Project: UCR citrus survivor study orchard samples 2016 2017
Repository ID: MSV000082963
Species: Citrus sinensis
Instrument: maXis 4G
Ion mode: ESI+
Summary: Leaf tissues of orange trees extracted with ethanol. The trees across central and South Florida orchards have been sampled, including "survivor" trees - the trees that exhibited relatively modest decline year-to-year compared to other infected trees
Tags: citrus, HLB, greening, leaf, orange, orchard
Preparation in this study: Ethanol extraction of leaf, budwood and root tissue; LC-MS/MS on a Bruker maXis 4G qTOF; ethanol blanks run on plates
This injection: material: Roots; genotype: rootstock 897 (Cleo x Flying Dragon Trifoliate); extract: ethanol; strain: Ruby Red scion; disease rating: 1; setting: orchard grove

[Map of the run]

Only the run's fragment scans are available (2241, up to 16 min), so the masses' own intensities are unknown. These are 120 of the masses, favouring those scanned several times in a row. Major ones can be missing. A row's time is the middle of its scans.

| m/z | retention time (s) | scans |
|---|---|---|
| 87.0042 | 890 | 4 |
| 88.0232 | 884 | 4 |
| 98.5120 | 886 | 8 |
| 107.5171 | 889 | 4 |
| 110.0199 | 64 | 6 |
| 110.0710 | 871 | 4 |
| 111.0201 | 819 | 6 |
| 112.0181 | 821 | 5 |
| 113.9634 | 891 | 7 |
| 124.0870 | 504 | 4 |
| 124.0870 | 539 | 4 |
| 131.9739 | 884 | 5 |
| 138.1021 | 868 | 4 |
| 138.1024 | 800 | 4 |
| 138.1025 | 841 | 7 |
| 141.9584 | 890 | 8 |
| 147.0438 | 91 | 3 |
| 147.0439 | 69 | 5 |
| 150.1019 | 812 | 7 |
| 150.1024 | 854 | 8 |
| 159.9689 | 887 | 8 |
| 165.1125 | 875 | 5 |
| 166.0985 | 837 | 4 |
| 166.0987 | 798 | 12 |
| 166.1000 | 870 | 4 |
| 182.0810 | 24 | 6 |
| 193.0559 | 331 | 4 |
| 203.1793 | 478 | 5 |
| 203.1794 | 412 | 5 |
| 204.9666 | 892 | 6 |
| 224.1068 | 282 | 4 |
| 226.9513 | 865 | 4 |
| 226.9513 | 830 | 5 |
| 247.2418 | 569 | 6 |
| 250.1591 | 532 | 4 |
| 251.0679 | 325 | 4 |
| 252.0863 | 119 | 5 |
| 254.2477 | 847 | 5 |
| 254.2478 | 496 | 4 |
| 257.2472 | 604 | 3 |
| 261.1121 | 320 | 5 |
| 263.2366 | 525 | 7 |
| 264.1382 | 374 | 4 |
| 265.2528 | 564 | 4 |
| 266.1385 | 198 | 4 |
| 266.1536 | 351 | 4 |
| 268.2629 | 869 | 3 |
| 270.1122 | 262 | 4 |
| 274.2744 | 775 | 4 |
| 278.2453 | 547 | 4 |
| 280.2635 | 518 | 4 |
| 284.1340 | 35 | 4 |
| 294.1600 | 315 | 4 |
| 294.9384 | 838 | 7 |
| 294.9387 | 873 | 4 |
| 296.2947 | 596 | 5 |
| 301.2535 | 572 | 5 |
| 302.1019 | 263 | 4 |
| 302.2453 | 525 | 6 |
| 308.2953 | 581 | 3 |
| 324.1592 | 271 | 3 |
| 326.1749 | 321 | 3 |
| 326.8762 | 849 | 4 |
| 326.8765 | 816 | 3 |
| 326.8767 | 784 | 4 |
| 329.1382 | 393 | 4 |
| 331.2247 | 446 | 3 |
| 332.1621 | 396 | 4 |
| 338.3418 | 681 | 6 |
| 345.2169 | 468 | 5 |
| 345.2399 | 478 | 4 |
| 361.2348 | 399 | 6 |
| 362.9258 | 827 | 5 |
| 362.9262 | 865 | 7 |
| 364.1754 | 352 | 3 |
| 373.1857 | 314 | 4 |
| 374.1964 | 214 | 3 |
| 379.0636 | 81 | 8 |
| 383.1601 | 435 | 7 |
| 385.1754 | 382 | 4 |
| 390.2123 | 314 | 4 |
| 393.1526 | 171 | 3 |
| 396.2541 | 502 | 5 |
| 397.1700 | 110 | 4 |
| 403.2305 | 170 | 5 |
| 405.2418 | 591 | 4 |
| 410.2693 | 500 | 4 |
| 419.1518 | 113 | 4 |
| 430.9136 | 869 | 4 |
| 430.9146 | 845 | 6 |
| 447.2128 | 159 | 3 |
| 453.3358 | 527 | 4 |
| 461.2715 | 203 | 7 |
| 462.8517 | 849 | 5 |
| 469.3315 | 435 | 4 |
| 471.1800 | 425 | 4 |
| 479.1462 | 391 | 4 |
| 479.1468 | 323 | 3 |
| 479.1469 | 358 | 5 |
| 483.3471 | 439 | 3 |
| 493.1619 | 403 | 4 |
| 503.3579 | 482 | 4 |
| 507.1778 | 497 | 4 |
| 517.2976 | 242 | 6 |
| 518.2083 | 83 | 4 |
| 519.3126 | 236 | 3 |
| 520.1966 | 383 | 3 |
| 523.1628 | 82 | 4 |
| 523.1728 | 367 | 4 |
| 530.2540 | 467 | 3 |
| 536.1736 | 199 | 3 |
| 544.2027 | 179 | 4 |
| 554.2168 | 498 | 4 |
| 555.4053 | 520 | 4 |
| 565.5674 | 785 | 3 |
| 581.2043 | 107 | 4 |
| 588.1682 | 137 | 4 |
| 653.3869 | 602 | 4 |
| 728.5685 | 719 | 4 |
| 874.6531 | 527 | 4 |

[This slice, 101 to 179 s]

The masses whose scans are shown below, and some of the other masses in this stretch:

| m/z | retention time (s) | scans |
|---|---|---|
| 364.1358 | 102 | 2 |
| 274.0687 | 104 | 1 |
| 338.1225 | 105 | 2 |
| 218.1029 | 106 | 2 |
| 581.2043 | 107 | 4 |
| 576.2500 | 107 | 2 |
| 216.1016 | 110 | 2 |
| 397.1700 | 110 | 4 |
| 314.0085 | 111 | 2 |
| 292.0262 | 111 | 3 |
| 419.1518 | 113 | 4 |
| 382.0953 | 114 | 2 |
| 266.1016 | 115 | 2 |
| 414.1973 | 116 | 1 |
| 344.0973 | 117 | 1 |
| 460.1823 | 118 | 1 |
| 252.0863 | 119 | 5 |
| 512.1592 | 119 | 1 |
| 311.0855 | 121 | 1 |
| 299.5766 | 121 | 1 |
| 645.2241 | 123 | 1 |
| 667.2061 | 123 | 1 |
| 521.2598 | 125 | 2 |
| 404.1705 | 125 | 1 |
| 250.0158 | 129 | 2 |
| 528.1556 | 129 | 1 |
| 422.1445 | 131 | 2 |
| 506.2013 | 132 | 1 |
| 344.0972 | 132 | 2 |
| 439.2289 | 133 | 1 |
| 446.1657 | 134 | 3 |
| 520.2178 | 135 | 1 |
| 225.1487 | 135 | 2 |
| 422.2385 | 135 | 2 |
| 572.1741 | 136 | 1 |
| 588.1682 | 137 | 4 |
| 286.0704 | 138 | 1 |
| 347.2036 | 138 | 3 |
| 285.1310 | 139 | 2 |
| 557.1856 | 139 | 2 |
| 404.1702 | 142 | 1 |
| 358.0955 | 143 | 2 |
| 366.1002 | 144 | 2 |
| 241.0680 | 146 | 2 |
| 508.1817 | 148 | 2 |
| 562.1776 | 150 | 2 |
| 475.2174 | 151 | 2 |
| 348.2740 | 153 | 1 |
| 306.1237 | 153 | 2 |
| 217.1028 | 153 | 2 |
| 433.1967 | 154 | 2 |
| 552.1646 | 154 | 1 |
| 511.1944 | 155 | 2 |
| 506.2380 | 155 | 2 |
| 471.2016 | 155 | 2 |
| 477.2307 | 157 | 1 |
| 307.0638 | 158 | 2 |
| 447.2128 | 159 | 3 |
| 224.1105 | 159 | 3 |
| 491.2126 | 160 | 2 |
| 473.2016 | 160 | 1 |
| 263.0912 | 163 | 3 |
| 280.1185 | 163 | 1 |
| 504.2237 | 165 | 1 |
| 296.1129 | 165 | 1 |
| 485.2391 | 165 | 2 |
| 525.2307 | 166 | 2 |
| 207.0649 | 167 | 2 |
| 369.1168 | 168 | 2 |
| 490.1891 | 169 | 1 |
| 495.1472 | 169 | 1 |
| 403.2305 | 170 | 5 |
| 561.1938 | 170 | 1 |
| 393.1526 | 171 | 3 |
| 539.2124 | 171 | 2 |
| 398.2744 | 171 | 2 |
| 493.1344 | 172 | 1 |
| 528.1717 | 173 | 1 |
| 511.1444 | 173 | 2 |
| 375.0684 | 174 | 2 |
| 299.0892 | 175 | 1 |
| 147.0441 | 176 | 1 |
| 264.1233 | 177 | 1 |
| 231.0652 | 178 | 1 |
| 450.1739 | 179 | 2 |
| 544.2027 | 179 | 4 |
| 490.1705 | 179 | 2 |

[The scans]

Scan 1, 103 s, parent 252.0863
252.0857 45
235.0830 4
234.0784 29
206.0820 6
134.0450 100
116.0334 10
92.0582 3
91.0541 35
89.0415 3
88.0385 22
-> [M+H]+ of C12H13NO5, probably Phenylacetylaspartic acid, O=C(O)CC(NC(=O)Cc1ccccc1)C(=O)O.
Ranked candidates for C12H13NO5 [M+H]+: Phenylacetylaspartic acid, O=C(O)CC(NC(=O)Cc1ccccc1)C(=O)O, p=0.89 | not listed, p=0.11
Peak assignments: m/z 252.0857 C12H14NO5+ precursor | m/z 134.0450 C4H8NO4+ (piece *NC(CC(=O)O)C(=O)O) | m/z 116.0334 C4H6NO3+ | m/z 91.0541 C7H7+ benzyl/tropylium | m/z 88.0385 C3H6NO2+

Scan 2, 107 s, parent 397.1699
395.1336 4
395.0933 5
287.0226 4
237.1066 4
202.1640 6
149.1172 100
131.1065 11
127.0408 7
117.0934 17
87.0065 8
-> Small ions: 149.1172 C7H17O3+, 131.1065 C7H15O2+.

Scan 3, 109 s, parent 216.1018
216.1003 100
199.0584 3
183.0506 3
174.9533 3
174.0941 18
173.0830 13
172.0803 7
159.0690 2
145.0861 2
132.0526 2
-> Tentative composition C13H14NO2+. This scan alone may not settle the call.

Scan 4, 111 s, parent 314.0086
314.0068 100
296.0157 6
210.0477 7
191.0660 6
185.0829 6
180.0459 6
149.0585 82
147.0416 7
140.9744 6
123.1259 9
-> Ion formula C8H10ClN5NaO3S+; adduct and structure open. This ion alone may not settle the call.

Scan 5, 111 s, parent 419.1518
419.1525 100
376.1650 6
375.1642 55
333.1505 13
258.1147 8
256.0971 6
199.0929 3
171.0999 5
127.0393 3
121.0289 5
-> Tentative composition C16H28NaO11+. This scan alone may not settle the call.

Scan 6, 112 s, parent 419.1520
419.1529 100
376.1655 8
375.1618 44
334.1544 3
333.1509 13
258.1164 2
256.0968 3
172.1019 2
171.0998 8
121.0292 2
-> Mass differences fit CO2 to 375.1618, C3H2O3 to 333.1509.

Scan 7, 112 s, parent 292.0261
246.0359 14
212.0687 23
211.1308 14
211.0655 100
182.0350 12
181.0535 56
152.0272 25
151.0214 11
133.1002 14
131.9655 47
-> Ion formula C8H11ClN5O3S+; adduct and structure open.

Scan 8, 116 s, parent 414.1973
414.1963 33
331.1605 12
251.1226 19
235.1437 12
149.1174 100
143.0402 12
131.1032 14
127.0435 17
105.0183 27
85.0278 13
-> Tentative composition C16H32NO11+. This ion alone may not settle the call.
Peak assignments: m/z 414.1963 C16H32NO11+ precursor | m/z 149.1174 C7H17O3+ | m/z 105.0183 C3H5O4+ | m/z 85.0278 C4H5O2+

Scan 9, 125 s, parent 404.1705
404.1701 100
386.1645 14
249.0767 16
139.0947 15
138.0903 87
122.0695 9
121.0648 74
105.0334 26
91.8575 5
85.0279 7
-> Small ions: 121.0648 C8H9O+, 85.0279 C4H5O2+.

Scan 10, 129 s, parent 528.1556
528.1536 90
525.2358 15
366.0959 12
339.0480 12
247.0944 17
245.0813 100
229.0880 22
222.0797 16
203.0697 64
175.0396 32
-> Tentative formulas, best first: C27H25F3N3O3S+ 0.15.

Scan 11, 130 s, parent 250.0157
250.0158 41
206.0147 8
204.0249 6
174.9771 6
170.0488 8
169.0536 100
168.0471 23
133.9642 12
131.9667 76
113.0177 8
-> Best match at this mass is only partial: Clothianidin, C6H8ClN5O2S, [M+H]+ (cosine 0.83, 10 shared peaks).

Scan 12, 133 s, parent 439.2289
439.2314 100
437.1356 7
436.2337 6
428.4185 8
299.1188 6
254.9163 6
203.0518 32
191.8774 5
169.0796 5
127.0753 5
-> Small ions: 127.0753 C7H11O2+.

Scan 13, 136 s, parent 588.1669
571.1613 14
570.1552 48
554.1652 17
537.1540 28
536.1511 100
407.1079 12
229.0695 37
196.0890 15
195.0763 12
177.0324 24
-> Ion C25H27FN7O7S+; neutral C25H26FN7O7S, RDBE 16; structure open.
Peak assignments: m/z 570.1552 C25H25FN7O6S+ (H2O lost)

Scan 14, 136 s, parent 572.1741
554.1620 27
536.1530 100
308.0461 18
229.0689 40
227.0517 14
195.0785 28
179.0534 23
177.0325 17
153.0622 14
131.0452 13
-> Tentative composition C26H31NNaO12+. This ion alone may not settle the call.
Peak assignments: m/z 554.1620 C26H29NNaO11+ (H2O lost) | m/z 227.0517 C8H12NaO6+ | m/z 195.0785 C12H12NaO+

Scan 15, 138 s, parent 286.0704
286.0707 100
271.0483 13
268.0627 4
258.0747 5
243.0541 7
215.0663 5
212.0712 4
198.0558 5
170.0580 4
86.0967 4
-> Tentative composition C15H12NO5+.

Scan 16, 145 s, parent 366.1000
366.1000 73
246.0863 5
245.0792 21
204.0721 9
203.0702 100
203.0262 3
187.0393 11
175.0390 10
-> Ion formula C17H20NO6S+; adduct and structure open. Class: Coumarins and derivatives.
Peak assignments: m/z 366.1000 C17H20NO6S+ precursor | m/z 203.0702 C12H11O3+ | m/z 187.0393 C11H7O3+ | m/z 175.0390 C10H7O3+

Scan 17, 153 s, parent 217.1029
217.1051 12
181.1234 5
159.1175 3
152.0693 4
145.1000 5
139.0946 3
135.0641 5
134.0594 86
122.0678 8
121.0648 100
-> Unknown.

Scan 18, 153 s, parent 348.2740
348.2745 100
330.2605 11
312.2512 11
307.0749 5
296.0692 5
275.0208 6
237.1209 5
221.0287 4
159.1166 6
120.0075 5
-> Not annotated.

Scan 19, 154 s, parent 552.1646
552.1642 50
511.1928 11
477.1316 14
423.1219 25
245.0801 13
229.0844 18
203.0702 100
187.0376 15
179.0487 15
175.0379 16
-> C24H30N3O10S+; most likely C24H29N3O10S as [M+H]+. No structure assigned. Class: Carboxylic acids and derivatives.
Ranked candidates for C24H29N3O10S [M+H]+: CC1(C)Oc2ccc3ccc(=O)oc3c2C(SCC(NC(=O)CCC(N)C(=O)O)C(=O)NCC(=O)O)C1O (in silico), p=0.16 | not listed, p=0.84
Peak assignments: m/z 552.1642 C24H30N3O10S+ precursor | m/z 477.1316 C22H25N2O8S+ (C2H5NO2 lost) | m/z 423.1219 C19H23N2O7S+ | m/z 229.0844 C6H17N2O5S+ | m/z 203.0702 C12H11O3+ | m/z 187.0376 C3H11N2O5S+ | m/z 175.0379 C10H7O3+

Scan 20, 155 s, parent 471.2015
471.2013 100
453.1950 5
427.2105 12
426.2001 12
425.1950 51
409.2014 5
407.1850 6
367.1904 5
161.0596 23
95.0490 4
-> C26H30O8, [M+H]+: Limonin or an isomer (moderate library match). CC1(C)OC2CC(=O)OCC23C1CC(=O)C1(C)C3CCC2(C)C(c3ccoc3)OC(=O)C3OC321. (Lipids and lipid-like molecules > Prenol lipids).
Peak assignments: m/z 471.2013 C26H31O8+ precursor | m/z 427.2105 C25H31O6+ (CO2 lost) | m/z 425.1950 C25H29O6+ (CH2O2 lost) | m/z 409.2014 C25H29O5+ (CH2O3 lost) | m/z 407.1850 C25H27O5+ (CH2O2 + H2O lost) | m/z 367.1904 C23H27O4+ | m/z 161.0596 C10H9O2+ | m/z 95.0490 C6H7O+

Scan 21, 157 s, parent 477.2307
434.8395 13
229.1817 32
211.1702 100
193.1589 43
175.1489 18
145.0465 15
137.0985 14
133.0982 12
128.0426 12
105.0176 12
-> Tentative composition C22H37O11+. This scan alone may not settle the call.

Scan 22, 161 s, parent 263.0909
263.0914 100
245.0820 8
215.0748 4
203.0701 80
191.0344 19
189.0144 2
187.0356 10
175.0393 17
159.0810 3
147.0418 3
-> C14H15O5+; most likely C14H14O5 as [M+H]+. No structure assigned. Class: Coumarins and derivatives.
Peak assignments: m/z 263.0914 C14H15O5+ precursor | m/z 203.0701 C12H11O3+ (C2H4O2 lost) | m/z 191.0344 C10H7O4+ (C4H8O lost) | m/z 175.0393 C10H7O3+ (C4H8O2 lost)

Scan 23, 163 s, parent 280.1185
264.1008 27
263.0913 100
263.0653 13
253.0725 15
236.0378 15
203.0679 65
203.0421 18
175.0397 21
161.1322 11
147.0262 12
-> Elutes with scan 22, and the two masses fit one molecule, C14H14O5, as [M+H]+ there and [M+NH4]+ here. The ion is then C14H18NO5+.

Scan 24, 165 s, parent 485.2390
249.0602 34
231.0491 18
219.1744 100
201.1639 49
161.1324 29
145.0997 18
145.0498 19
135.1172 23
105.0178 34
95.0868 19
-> Ion formula C24H37O10+; adduct and structure open. Class: Prenol lipids.
Peak assignments: m/z 249.0602 C9H13O8+ | m/z 231.0491 C9H11O7+ | m/z 219.1744 C15H23O+ | m/z 201.1639 C15H21+ | m/z 161.1324 C12H17+ | m/z 145.0498 C6H9O4+ | m/z 135.1172 C10H15+ | m/z 105.0178 C3H5O4+

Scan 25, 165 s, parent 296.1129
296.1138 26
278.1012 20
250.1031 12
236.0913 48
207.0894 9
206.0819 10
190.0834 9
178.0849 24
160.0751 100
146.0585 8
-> C14H18NO6+; most likely C14H17NO6 as [M+H]+. No structure assigned.
Ranked candidates for C14H17NO6 [M+H]+: Metalaxyl-M-TP CGA108906, COCC(=O)N(c1c(C)cccc1C(=O)O)C(C)C(=O)O, p=0.23 | not listed, p=0.77
Peak assignments: m/z 296.1138 C14H18NO6+ precursor | m/z 278.1012 C14H16NO5+ (H2O lost) | m/z 236.0913 C12H14NO4+ (C2H4O2 lost) | m/z 160.0751 C10H10NO+

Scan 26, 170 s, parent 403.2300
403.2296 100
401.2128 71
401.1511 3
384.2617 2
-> Tentative formulas, best first: C24H35O3S+ 0.24.

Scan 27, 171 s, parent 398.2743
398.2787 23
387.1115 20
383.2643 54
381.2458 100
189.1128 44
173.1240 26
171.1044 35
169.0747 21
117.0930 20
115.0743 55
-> Tentative composition C18H40NO8+.

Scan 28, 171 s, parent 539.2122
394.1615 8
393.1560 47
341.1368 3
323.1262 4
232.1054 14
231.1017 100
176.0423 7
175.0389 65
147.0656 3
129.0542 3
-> C26H35O12+; most likely C26H34O12 as [M+H]+. No structure assigned. Class: Coumarins and derivatives.
Ranked candidates for C26H34O12 [M+H]+: CC(C)=CCc1c(OC2OC(COC3OC(C)C(O)C(O)C3O)C(O)C(O)C2O)ccc2ccc(=O)oc12 (in silico), p=0.18 | not listed, p=0.82
Peak assignments: m/z 231.1017 C14H15O3+ | m/z 175.0389 C10H7O3+

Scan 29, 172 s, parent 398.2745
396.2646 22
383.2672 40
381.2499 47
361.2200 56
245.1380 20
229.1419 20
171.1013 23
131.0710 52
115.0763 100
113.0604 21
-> Small ions: 171.1013 C9H15O3+.

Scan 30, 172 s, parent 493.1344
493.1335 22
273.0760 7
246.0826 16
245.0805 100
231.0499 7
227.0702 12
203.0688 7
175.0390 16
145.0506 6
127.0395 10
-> Ion formula C23H25O12+; adduct and structure open. Class: Coumarins and derivatives.
Peak assignments: m/z 493.1335 C23H25O12+ precursor | m/z 273.0760 C15H13O5+ | m/z 245.0805 C14H13O4+ | m/z 231.0499 C9H11O7+ | m/z 227.0702 C14H11O3+ | m/z 175.0390 C10H7O3+ | m/z 127.0395 C6H7O3+

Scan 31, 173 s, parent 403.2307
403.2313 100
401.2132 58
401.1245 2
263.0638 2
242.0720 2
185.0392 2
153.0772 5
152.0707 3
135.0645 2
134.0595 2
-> Small ions: 153.0772 C6H9N4O+, 152.0707 C8H10NO2+.

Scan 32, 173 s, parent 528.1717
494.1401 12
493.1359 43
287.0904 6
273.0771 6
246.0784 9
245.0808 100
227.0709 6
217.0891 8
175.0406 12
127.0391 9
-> C23H30NO13+; most likely C23H26O13 as [M+NH4]+. No structure assigned. Class: Coumarins and derivatives.
Ranked candidates for C23H26O13 [M+NH4]+: CC1(C)Oc2ccc3ccc(=O)oc3c2C(O)C1OC1OC(COC(=O)CC(=O)O)C(O)C(O)C1O (in silico), p=0.16 | not listed, p=0.84
Peak assignments: m/z 287.0904 C16H15O5+ | m/z 245.0808 C14H13O4+ | m/z 127.0391 C6H7O3+

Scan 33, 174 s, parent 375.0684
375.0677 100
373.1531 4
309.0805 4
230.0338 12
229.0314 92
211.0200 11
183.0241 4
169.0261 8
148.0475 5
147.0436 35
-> C16H16NaO9+; most likely C16H16O9 as [M+Na]+. No structure assigned.
Ranked candidates for C16H16O9 [M+Na]+: COC(=O)C(CC(=O)O)C(OC(=O)C=Cc1ccc(O)cc1)C(=O)O (in silico), p=0.10 | COC(=O)CC(C(=O)O)C(OC(=O)C=Cc1ccc(O)cc1)C(=O)O, p=0.09 | not listed, p=0.81
Peak assignments: m/z 375.0677 C16H16NaO9+ precursor | m/z 229.0314 C7H10NaO7+ | m/z 211.0200 C7H8NaO6+ | m/z 169.0261 C9H6NaO2+ | m/z 147.0436 C9H7O2+

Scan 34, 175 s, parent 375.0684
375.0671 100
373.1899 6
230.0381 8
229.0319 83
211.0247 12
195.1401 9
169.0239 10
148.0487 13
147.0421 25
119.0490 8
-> C16H16NaO9+; most likely C16H16O9 as [M+Na]+. No structure assigned.
Ranked candidates for C16H16O9 [M+Na]+: COC(=O)CC(C(=O)O)C(OC(=O)C=Cc1ccc(O)cc1)C(=O)O, p=0.15 | not listed, p=0.85
Peak assignments: m/z 375.0671 C16H16NaO9+ precursor | m/z 229.0319 C7H10NaO7+ | m/z 147.0421 C7H8NaO2+ | m/z 119.0490 C8H7O+

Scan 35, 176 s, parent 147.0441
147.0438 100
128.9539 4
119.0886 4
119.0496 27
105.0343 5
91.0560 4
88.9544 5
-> Ion formula C9H7O2+; adduct and structure open.
Peak assignments: m/z 147.0438 C9H7O2+ precursor | m/z 119.0496 C8H7O+ (CO lost) | m/z 105.0343 C7H5O+ (C2H2O lost)

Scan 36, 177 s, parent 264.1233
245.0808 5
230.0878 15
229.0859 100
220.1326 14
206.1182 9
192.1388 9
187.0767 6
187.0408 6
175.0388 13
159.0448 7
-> C14H18NO4+; most likely C14H14O4 as [M+NH4]+. No structure assigned.
Peak assignments: m/z 229.0859 C14H13O3+ (H2O + NH3 lost) | m/z 220.1326 C13H18NO2+ (CO2 lost) | m/z 206.1182 C12H16NO2+ (C2H2O2 lost) | m/z 192.1388 C12H18NO+ (C2O3 lost) | m/z 175.0388 C10H7O3+ (C4H11NO lost)

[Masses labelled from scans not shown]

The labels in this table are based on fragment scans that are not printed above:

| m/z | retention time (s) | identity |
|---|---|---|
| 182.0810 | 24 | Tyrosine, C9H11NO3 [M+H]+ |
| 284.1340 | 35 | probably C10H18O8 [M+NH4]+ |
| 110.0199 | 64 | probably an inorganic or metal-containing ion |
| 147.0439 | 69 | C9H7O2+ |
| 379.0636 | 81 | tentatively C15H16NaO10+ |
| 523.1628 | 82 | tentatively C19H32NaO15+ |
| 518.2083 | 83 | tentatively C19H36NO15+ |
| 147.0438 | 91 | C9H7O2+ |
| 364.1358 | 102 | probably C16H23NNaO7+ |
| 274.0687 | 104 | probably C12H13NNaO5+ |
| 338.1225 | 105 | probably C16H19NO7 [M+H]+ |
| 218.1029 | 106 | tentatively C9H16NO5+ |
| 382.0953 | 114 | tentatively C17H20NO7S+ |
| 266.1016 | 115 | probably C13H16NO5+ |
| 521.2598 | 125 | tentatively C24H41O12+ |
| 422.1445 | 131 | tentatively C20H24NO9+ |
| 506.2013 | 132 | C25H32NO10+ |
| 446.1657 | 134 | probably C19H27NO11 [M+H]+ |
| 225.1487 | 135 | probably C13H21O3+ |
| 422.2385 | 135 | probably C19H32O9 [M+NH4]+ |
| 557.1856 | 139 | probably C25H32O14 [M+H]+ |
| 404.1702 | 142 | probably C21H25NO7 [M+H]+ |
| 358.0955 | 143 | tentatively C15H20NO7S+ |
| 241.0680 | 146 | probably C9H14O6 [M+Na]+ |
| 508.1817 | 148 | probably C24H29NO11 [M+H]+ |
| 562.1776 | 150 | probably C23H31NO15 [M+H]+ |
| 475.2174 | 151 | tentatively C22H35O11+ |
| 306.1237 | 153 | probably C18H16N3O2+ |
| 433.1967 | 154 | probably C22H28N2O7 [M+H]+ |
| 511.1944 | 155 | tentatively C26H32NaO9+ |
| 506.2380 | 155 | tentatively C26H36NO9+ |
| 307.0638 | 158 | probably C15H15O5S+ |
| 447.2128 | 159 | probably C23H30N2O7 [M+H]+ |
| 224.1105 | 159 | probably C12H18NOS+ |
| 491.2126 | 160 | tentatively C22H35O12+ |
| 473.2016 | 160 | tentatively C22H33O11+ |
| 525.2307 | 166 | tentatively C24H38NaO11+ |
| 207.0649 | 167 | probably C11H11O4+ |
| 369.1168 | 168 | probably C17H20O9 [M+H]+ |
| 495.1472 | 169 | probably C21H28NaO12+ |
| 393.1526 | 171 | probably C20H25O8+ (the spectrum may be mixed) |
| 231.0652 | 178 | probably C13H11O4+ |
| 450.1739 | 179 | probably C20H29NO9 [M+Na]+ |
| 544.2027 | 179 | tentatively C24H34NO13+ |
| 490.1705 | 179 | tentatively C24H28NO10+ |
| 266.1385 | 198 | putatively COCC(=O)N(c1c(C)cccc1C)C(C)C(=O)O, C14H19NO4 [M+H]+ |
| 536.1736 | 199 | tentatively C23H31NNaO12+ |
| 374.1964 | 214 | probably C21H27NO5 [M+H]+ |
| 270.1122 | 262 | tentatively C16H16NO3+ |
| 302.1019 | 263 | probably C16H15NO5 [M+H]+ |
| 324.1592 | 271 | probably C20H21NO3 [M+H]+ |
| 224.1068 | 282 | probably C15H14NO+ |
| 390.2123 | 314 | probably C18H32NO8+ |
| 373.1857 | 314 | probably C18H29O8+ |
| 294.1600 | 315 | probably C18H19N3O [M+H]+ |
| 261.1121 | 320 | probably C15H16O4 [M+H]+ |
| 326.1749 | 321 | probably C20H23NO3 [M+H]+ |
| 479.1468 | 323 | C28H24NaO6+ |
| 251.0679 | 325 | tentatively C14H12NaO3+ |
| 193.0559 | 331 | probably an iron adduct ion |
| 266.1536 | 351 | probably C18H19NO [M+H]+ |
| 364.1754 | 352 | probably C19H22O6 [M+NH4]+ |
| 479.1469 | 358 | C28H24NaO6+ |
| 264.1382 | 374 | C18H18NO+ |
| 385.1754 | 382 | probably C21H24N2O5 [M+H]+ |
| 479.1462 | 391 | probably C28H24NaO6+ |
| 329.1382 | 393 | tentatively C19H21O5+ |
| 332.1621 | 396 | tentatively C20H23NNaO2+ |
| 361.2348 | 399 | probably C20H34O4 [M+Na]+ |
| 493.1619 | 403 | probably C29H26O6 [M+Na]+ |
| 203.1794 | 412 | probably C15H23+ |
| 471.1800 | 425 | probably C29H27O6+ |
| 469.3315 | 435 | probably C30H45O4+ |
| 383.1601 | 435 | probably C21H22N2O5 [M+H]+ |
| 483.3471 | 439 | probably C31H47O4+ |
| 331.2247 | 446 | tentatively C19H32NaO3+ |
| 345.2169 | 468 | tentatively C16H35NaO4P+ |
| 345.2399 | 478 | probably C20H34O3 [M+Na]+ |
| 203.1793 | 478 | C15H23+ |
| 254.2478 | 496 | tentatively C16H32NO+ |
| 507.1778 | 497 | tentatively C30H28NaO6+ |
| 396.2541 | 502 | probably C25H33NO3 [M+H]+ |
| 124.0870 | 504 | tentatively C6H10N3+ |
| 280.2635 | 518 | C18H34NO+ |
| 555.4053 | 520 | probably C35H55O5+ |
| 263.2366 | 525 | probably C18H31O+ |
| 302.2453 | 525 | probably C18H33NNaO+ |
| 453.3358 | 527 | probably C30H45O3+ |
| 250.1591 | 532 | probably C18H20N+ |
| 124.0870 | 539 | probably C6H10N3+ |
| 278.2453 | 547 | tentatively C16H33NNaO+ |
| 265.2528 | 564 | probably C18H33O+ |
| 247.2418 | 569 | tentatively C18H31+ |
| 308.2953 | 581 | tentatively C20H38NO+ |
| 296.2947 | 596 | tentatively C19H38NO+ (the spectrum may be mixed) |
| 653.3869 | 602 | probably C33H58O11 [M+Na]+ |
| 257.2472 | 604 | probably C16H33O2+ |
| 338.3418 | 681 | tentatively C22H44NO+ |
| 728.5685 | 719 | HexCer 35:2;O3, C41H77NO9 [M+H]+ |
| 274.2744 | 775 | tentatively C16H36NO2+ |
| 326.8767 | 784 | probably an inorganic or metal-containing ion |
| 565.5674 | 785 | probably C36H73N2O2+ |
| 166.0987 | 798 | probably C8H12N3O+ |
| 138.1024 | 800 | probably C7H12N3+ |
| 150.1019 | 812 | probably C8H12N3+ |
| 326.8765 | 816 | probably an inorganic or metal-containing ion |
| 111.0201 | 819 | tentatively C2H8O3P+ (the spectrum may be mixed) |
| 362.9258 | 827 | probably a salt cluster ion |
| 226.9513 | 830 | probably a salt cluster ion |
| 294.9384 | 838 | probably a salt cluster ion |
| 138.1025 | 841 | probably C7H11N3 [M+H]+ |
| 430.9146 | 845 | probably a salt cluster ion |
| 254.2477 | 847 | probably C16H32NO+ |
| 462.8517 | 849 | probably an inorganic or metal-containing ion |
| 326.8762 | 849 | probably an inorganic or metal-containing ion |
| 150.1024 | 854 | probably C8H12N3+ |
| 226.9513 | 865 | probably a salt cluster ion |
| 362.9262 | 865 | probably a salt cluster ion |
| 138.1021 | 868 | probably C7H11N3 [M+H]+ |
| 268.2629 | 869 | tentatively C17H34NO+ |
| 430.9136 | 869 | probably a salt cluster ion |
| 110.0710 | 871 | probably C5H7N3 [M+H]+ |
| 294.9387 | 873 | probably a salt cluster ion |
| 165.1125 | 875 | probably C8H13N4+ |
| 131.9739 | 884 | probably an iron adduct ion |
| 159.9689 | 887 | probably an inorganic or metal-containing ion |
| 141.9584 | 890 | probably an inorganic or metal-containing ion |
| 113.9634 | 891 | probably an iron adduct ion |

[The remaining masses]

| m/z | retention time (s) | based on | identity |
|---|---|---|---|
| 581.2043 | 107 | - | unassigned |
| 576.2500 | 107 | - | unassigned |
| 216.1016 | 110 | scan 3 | tentatively C13H14NO2+ |
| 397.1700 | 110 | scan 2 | unassigned |
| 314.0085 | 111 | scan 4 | probably C8H10ClN5NaO3S+ |
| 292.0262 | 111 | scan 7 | probably C8H11ClN5O3S+ |
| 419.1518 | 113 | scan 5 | tentatively C16H28NaO11+ |
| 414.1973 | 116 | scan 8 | tentatively C16H32NO11+ |
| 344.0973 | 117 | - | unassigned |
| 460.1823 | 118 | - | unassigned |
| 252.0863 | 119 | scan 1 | likely Phenylacetylaspartic acid, C12H13NO5 [M+H]+ |
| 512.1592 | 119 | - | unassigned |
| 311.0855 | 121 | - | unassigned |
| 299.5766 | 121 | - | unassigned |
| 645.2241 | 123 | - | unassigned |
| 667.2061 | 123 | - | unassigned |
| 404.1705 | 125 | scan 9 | unassigned |
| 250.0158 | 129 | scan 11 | unassigned |
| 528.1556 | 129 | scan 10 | unassigned |
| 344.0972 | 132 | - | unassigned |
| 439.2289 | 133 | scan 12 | unassigned |
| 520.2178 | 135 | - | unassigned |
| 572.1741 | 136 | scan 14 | tentatively C26H31NNaO12+ |
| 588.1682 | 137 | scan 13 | C25H27FN7O7S+ |
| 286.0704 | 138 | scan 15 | tentatively C15H12NO5+ |
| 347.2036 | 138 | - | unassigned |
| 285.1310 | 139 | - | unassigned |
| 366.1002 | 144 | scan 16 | C17H20NO6S+ |
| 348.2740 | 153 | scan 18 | unassigned |
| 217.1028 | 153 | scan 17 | unassigned |
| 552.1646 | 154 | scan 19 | probably C24H29N3O10S [M+H]+ |
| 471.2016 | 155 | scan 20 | tentatively Limonin or an isomer, C26H30O8 [M+H]+ |
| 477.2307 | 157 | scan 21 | tentatively C22H37O11+ |
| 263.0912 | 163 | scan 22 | probably C14H14O5 [M+H]+ |
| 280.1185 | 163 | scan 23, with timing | probably [M+NH4]+ of the molecule that gives 263.0912 (C14H14O5) |
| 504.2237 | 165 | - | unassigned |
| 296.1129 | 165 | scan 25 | probably C14H17NO6 [M+H]+ |
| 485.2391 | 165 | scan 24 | C24H37O10+ |
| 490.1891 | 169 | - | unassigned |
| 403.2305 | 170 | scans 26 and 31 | unassigned |
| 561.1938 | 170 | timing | probably [M+Na]+ of the molecule that gives 539.2124 (C26H34O12) |
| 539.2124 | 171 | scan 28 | probably C26H34O12 [M+H]+ |
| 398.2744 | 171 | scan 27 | tentatively C18H40NO8+ |
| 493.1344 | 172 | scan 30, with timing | probably [M+H-H2O]+ of the molecule that gives 528.1717 (C23H26O13) |
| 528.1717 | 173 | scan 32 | probably C23H26O13 [M+NH4]+ |
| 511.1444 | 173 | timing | probably [M+H]+ of the molecule that gives 528.1717 (C23H26O13) |
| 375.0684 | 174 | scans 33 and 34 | probably C16H16O9 [M+Na]+ |
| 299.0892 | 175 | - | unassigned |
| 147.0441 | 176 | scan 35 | C9H7O2+ |
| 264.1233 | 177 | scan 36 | probably C14H14O4 [M+NH4]+ |
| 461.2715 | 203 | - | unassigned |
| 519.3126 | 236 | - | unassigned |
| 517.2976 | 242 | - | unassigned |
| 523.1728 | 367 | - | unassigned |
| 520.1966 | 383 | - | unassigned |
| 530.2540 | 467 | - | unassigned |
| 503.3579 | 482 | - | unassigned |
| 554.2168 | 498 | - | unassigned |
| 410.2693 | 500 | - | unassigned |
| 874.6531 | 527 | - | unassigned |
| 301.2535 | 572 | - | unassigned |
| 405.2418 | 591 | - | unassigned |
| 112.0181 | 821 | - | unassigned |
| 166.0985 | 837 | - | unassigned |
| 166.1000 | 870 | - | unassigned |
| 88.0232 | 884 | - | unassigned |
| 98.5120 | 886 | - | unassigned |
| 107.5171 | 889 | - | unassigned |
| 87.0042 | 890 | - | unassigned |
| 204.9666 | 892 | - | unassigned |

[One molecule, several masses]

- At 163 s, 2 masses probably come from one molecule, C14H14O5: 263.0912 [M+H]+ and 280.1185 [M+NH4]+.
- At 171 s, 2 masses probably come from one molecule, C26H34O12: 539.2124 [M+H]+ and 561.1938 [M+Na]+.
- At 173 s, 3 masses probably come from one molecule, C23H26O13: 528.1717 [M+NH4]+, 511.1444 [M+H]+ and 493.1344 [M+H-H2O]+.